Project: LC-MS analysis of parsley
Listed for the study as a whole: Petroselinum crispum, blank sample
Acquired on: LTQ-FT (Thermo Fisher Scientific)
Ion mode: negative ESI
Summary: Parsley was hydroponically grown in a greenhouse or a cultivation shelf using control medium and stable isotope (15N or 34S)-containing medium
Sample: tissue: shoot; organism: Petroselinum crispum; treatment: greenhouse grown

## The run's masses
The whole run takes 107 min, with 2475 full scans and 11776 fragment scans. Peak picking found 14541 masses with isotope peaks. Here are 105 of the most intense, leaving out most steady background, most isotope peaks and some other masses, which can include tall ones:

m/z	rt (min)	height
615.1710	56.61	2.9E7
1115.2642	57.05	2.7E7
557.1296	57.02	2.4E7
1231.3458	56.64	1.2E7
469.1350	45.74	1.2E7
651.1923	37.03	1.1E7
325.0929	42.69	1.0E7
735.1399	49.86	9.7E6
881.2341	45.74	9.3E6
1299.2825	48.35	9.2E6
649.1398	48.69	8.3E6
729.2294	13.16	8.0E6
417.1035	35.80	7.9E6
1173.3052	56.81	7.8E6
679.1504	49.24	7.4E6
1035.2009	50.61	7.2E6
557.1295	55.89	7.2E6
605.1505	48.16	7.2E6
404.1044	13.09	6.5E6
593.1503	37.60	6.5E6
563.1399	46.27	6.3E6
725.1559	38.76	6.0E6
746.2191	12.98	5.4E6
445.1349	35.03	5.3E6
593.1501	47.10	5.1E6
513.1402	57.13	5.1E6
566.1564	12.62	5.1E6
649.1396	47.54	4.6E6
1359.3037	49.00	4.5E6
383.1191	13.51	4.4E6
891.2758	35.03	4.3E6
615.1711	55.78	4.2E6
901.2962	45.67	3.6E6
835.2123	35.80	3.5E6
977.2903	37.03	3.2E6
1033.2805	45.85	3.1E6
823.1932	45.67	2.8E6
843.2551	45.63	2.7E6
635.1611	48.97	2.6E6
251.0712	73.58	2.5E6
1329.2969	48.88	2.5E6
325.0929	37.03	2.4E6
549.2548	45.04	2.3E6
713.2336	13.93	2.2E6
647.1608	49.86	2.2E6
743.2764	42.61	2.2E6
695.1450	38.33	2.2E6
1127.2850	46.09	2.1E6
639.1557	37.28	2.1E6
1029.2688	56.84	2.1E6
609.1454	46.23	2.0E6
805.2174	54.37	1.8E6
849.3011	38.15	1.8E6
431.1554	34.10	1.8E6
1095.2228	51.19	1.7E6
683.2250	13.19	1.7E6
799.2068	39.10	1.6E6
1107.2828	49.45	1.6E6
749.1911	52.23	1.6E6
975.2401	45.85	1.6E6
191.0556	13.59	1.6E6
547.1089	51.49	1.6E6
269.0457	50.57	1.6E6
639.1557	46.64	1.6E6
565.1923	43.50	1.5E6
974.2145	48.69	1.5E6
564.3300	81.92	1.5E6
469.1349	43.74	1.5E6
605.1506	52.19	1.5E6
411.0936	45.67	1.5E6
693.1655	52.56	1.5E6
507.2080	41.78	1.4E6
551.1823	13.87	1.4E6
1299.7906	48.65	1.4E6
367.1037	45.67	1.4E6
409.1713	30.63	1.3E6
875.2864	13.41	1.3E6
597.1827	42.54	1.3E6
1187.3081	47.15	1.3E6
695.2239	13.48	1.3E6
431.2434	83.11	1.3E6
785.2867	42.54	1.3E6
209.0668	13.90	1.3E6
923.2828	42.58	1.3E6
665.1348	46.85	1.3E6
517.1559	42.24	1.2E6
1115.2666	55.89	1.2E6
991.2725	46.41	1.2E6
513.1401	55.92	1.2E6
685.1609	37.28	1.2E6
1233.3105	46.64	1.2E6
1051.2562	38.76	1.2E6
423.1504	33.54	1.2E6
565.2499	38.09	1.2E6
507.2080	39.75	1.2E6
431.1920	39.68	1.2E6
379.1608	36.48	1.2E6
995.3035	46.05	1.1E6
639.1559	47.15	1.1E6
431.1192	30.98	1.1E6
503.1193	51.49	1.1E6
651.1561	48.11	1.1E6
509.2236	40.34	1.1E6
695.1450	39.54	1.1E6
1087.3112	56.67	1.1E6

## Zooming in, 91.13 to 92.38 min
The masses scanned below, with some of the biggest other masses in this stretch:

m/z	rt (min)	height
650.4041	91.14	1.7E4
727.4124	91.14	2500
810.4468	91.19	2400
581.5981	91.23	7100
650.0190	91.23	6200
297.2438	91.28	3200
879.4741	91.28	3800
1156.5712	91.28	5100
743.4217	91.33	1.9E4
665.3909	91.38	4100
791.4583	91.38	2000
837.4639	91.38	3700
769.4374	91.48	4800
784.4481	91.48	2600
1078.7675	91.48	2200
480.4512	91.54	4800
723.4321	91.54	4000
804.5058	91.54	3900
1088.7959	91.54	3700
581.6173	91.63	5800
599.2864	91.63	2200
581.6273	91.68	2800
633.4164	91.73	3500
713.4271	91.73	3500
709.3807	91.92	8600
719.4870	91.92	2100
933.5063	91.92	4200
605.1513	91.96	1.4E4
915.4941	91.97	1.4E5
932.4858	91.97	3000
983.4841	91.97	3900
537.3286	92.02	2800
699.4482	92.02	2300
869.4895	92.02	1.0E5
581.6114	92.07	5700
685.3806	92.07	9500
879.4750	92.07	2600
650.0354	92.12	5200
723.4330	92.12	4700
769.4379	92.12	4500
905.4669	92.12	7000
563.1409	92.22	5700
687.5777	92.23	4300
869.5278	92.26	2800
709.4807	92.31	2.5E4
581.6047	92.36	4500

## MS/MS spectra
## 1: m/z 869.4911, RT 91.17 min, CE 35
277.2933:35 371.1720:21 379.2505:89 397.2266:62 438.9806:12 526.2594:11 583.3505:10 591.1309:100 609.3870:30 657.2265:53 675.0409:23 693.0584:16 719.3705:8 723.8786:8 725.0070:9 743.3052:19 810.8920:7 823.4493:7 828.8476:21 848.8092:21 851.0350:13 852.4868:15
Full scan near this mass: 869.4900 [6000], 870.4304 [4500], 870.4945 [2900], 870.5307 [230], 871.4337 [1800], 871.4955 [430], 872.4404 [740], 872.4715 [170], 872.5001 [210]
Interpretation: Ion formula probably C45H73O16-. Some main peaks are unassigned, so the spectrum may be mixed.

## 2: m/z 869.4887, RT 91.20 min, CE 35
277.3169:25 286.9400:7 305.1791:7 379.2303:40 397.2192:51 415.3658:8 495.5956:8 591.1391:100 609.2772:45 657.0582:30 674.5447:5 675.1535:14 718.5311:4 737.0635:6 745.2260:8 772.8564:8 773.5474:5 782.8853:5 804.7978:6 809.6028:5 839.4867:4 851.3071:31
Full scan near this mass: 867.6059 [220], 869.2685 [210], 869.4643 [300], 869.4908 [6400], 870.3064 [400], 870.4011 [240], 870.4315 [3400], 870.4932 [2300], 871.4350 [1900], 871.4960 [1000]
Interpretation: Ion formula probably C45H73O16-. A better scan would help confirm this. Some main peaks are unassigned, so the spectrum may be mixed.

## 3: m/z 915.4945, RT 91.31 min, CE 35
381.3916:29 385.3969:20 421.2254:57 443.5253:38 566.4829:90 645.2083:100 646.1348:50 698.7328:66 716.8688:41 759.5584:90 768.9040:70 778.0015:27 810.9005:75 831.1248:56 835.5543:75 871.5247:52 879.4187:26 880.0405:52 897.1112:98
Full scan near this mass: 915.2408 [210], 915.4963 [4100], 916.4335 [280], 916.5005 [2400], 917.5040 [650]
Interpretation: Elutes with scan 1, and together they fit one molecule, C45H74O16, as [M-H]- there and [M+HCOO]- here. That would make the ion C46H75O18-.

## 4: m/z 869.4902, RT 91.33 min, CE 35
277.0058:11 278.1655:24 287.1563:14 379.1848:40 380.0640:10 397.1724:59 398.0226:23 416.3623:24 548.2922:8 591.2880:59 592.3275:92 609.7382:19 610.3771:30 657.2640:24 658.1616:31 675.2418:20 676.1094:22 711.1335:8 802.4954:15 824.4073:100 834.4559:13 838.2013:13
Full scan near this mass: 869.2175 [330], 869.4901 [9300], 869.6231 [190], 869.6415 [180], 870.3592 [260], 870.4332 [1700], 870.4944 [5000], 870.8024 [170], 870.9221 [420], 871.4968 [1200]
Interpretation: Ion formula probably C45H73O16-. A better scan would help confirm this.

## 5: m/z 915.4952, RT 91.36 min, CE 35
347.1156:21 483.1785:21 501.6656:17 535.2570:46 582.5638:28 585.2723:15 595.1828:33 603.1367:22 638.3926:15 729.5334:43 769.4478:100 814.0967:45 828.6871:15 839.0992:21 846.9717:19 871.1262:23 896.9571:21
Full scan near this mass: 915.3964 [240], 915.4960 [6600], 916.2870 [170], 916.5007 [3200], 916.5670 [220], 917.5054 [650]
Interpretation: Appears at about the same time as scan 1, and the two masses fit one molecule, C45H74O16, as [M-H]- there and [M+HCOO]- here. So this ion is probably C46H75O18-.

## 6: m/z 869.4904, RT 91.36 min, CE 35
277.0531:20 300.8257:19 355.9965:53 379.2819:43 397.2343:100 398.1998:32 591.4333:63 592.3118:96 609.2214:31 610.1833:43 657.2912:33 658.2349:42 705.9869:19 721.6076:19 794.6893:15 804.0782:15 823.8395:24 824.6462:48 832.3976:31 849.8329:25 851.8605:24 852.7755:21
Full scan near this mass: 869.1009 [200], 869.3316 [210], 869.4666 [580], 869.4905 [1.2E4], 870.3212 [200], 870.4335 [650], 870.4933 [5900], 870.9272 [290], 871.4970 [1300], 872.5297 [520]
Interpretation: Ion formula probably C45H73O16-. A better scan would help confirm this. Some main peaks are unassigned, so the spectrum may be mixed.

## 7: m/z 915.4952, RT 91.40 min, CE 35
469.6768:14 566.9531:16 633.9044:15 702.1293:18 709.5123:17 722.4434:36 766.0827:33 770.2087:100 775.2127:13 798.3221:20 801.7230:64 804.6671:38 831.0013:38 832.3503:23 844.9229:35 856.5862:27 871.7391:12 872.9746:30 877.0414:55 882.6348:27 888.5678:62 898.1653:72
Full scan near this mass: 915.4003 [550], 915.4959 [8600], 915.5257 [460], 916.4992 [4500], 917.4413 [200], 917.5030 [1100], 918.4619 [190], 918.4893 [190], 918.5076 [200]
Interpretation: This mass peaks at the same time as that of scan 1, and the two masses fit one molecule, C45H74O16, as [M-H]- there and [M+HCOO]- here. So this ion is probably C46H75O18-.

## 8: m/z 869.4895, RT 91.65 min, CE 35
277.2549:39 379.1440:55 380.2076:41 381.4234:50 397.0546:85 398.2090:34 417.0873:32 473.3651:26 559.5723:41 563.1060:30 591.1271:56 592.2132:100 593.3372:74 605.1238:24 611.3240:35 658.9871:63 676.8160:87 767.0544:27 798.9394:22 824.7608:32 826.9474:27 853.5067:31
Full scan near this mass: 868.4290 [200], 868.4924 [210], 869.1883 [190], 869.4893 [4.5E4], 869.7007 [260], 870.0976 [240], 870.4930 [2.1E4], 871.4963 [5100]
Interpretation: Ion formula probably C45H73O16-. Some main peaks are unassigned, so the spectrum may be mixed.

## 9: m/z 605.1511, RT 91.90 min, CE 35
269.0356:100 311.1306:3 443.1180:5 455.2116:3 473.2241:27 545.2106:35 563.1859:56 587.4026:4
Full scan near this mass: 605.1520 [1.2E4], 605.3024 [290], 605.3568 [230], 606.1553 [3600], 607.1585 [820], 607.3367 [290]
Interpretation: Ion formula probably C28H29O15-. A better scan would help confirm this. Some main peaks are unassigned, so the spectrum may be mixed.

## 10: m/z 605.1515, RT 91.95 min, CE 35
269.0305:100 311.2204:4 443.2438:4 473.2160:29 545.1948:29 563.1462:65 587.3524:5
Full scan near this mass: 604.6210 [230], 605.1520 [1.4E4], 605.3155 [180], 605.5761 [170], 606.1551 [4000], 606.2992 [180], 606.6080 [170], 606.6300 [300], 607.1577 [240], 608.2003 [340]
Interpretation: Ion formula probably C28H29O15-. A better scan would help confirm this.

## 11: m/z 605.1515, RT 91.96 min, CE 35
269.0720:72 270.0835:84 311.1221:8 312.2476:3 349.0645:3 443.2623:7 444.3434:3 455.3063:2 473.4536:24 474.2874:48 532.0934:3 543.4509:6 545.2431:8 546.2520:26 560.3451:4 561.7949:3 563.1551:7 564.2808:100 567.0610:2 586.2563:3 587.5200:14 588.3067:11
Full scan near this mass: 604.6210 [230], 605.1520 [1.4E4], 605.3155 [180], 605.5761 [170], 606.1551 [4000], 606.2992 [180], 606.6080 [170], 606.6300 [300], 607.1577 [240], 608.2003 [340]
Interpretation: Ion formula probably C28H29O15-. A better scan would help confirm this. Some main peaks are unassigned, so the spectrum may be mixed.

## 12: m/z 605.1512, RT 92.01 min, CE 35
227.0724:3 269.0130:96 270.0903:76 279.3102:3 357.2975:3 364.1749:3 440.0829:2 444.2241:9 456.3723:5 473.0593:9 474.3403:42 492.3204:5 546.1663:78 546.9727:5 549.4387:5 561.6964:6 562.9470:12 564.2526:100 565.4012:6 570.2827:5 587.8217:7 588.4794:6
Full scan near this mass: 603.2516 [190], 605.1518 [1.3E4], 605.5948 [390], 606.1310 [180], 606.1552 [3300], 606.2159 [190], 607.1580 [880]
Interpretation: Ion formula probably C28H29O15-. A better scan would help confirm this. Some main peaks are unassigned, so the spectrum may be mixed.

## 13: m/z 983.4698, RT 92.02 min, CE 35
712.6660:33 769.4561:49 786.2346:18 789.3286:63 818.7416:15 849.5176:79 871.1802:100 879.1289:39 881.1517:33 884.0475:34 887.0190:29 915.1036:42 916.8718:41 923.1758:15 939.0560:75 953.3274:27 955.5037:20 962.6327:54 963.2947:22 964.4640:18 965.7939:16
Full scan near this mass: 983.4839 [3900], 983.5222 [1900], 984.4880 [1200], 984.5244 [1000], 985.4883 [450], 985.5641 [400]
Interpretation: This mass peaks at the same time as that of scan 1, and together they fit one molecule, C45H74O16, as [M-H]- there and [M+CF3COO]- here. Going by this scan only: Ion formula probably C47H75F3O16P-. This ion alone may not settle the call. Some main peaks are unassigned, so the spectrum may be mixed.

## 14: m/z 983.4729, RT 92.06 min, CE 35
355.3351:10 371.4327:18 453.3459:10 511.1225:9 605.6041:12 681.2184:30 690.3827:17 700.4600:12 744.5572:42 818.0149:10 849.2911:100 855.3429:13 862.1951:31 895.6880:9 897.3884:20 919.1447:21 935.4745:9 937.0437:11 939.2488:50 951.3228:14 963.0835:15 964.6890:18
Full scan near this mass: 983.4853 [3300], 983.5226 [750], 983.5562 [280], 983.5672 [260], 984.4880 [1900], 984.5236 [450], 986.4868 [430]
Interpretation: This mass peaks at the same time as that of scan 1, and the two masses fit one molecule, C45H74O16, as [M-H]- there and [M+CF3COO]- here. Going by this scan only: Ion formula probably C47H75F3O16P-. This ion alone may not settle the call. Some main peaks are unassigned, so the spectrum may be mixed.

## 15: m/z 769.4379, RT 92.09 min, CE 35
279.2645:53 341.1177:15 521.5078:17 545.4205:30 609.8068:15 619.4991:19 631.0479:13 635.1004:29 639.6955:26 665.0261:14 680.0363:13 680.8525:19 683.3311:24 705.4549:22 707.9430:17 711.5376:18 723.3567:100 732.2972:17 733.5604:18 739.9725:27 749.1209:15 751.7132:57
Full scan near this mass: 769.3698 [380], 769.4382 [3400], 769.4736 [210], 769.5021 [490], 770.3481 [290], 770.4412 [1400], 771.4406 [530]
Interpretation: Ion formula probably C40H65O14-. Some main peaks are unassigned, so the spectrum may be mixed.

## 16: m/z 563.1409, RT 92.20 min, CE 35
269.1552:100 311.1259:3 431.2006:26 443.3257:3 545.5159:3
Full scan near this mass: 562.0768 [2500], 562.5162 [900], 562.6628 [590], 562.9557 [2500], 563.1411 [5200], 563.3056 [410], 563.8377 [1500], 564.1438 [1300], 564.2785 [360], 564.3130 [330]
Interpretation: C26H27O14-; most likely C26H28O14 as [M-H]-. No structure assigned. A better scan would help confirm this. The spectrum may be mixed.
Chance of each structure for C26H28O14 [M-H]-:
  Apiin, O=c1cc(-c2ccc(O)cc2)oc2cc(OC3OC(CO)C(O)C(O)C3OC3OCC(O)(CO)C3O)cc(O)c12 0.26
  7-O-[beta-arabinopyranosyl-(1->6)-glucosyl]apigenin, O=c1cc(-c2ccc(O)cc2)oc2cc(OC3OC(COC4OCC(O)C(O)C4O)C(O)C(O)C3O)cc(O)c12 0.04
  not listed 0.70
Annotated peaks:
  269.1552 = C18H21O2-

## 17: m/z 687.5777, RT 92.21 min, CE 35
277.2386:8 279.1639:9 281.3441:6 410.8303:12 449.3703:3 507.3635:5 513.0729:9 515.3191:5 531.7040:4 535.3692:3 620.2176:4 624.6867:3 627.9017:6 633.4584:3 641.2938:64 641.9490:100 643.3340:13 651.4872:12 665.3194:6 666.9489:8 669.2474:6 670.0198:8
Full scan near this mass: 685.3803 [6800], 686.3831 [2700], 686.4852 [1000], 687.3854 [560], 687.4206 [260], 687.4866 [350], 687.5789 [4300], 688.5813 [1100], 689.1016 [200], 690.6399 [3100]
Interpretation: Ion formula probably C40H79O8-. Some main peaks are unassigned, so the spectrum may be mixed.

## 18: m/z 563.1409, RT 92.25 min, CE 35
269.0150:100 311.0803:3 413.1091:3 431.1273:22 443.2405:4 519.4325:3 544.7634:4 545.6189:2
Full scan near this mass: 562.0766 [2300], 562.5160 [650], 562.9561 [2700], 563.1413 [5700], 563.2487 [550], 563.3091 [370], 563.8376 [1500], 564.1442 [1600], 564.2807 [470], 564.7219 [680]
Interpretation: Ion formula probably C26H27O14-. The spectrum may be mixed.
Annotated peaks:
  269.0150 = C7H9O11-

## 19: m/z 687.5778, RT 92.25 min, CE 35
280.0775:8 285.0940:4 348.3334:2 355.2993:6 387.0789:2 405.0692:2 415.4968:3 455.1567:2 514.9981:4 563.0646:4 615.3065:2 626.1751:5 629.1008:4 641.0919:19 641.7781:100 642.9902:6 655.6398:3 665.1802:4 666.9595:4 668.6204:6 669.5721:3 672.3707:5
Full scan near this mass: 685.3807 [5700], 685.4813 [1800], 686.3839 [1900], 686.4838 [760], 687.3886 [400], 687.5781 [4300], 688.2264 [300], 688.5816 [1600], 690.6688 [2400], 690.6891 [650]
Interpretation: Ion formula probably C40H79O8-. Some main peaks are unassigned, so the spectrum may be mixed.

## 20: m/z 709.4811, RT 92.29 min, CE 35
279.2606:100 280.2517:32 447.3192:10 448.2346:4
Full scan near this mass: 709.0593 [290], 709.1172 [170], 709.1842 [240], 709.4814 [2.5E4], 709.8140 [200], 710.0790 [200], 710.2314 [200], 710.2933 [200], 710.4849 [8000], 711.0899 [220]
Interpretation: Ion formula probably C40H70O8P-. A better scan would help confirm this. Some main peaks are unassigned, so the spectrum may be mixed.

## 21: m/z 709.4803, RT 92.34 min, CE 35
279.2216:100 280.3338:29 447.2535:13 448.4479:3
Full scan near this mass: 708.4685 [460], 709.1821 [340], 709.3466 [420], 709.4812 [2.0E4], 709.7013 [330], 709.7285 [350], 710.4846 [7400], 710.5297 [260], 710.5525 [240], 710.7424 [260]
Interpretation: Ion formula probably C40H70O8P-. A better scan would help confirm this. Some main peaks are unassigned, so the spectrum may be mixed.

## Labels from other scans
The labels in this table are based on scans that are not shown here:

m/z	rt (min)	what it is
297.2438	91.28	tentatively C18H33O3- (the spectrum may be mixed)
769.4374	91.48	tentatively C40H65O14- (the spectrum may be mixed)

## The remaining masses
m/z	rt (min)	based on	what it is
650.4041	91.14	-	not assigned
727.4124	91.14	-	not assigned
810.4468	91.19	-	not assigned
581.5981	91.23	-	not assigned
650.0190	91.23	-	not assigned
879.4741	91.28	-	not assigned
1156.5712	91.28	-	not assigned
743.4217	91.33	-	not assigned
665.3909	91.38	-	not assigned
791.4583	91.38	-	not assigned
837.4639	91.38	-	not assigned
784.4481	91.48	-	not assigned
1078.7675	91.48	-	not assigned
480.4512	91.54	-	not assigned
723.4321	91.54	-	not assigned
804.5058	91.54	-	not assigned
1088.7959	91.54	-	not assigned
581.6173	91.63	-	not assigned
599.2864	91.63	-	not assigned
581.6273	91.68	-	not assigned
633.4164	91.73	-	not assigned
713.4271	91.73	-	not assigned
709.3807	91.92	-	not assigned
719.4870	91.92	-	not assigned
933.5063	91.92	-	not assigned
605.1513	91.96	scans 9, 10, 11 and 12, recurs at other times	tentatively C28H29O15- (the spectrum may be mixed) (perhaps background, or a peak's tail)
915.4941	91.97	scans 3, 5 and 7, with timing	probably [M+HCOO]- of the molecule that gives 869.4895 (tentatively C45H74O16)
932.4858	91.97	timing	probably [M+NO3]- of the molecule that gives 869.4895 (tentatively C45H74O16)
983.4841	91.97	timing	probably [M+CF3COO]- of the molecule that gives 869.4895 (tentatively C45H74O16)
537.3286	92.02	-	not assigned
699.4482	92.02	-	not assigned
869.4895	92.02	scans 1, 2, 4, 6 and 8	tentatively C45H73O16- (the spectrum may be mixed), which with 915.4941, 905.4669, 932.4858 and 983.4841 fits [M-H]- of C45H74O16
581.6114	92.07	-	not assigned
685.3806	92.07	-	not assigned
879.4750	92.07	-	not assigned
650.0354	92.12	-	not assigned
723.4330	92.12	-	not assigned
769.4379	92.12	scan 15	tentatively C40H65O14- (the spectrum may be mixed)
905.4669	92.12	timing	probably [M+Cl]- of the molecule that gives 869.4895 (tentatively C45H74O16)
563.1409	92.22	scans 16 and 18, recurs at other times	probably C26H28O14 [M-H]- (the spectrum may be mixed) (perhaps background, or a peak's tail)
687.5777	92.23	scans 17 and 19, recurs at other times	tentatively C40H79O8- (the spectrum may be mixed) (perhaps background, or a peak's tail)
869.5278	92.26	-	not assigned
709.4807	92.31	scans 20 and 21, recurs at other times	tentatively C40H70O8P- (the spectrum may be mixed) (perhaps background, or a peak's tail)
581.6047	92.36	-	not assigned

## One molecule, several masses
- At 92.02 min, 5 masses probably come from one molecule, C45H74O16: 869.4895 [M-H]-, 915.4941 [M+HCOO]-, 905.4669 [M+Cl]-, 932.4858 [M+NO3]- and 983.4841 [M+CF3COO]-.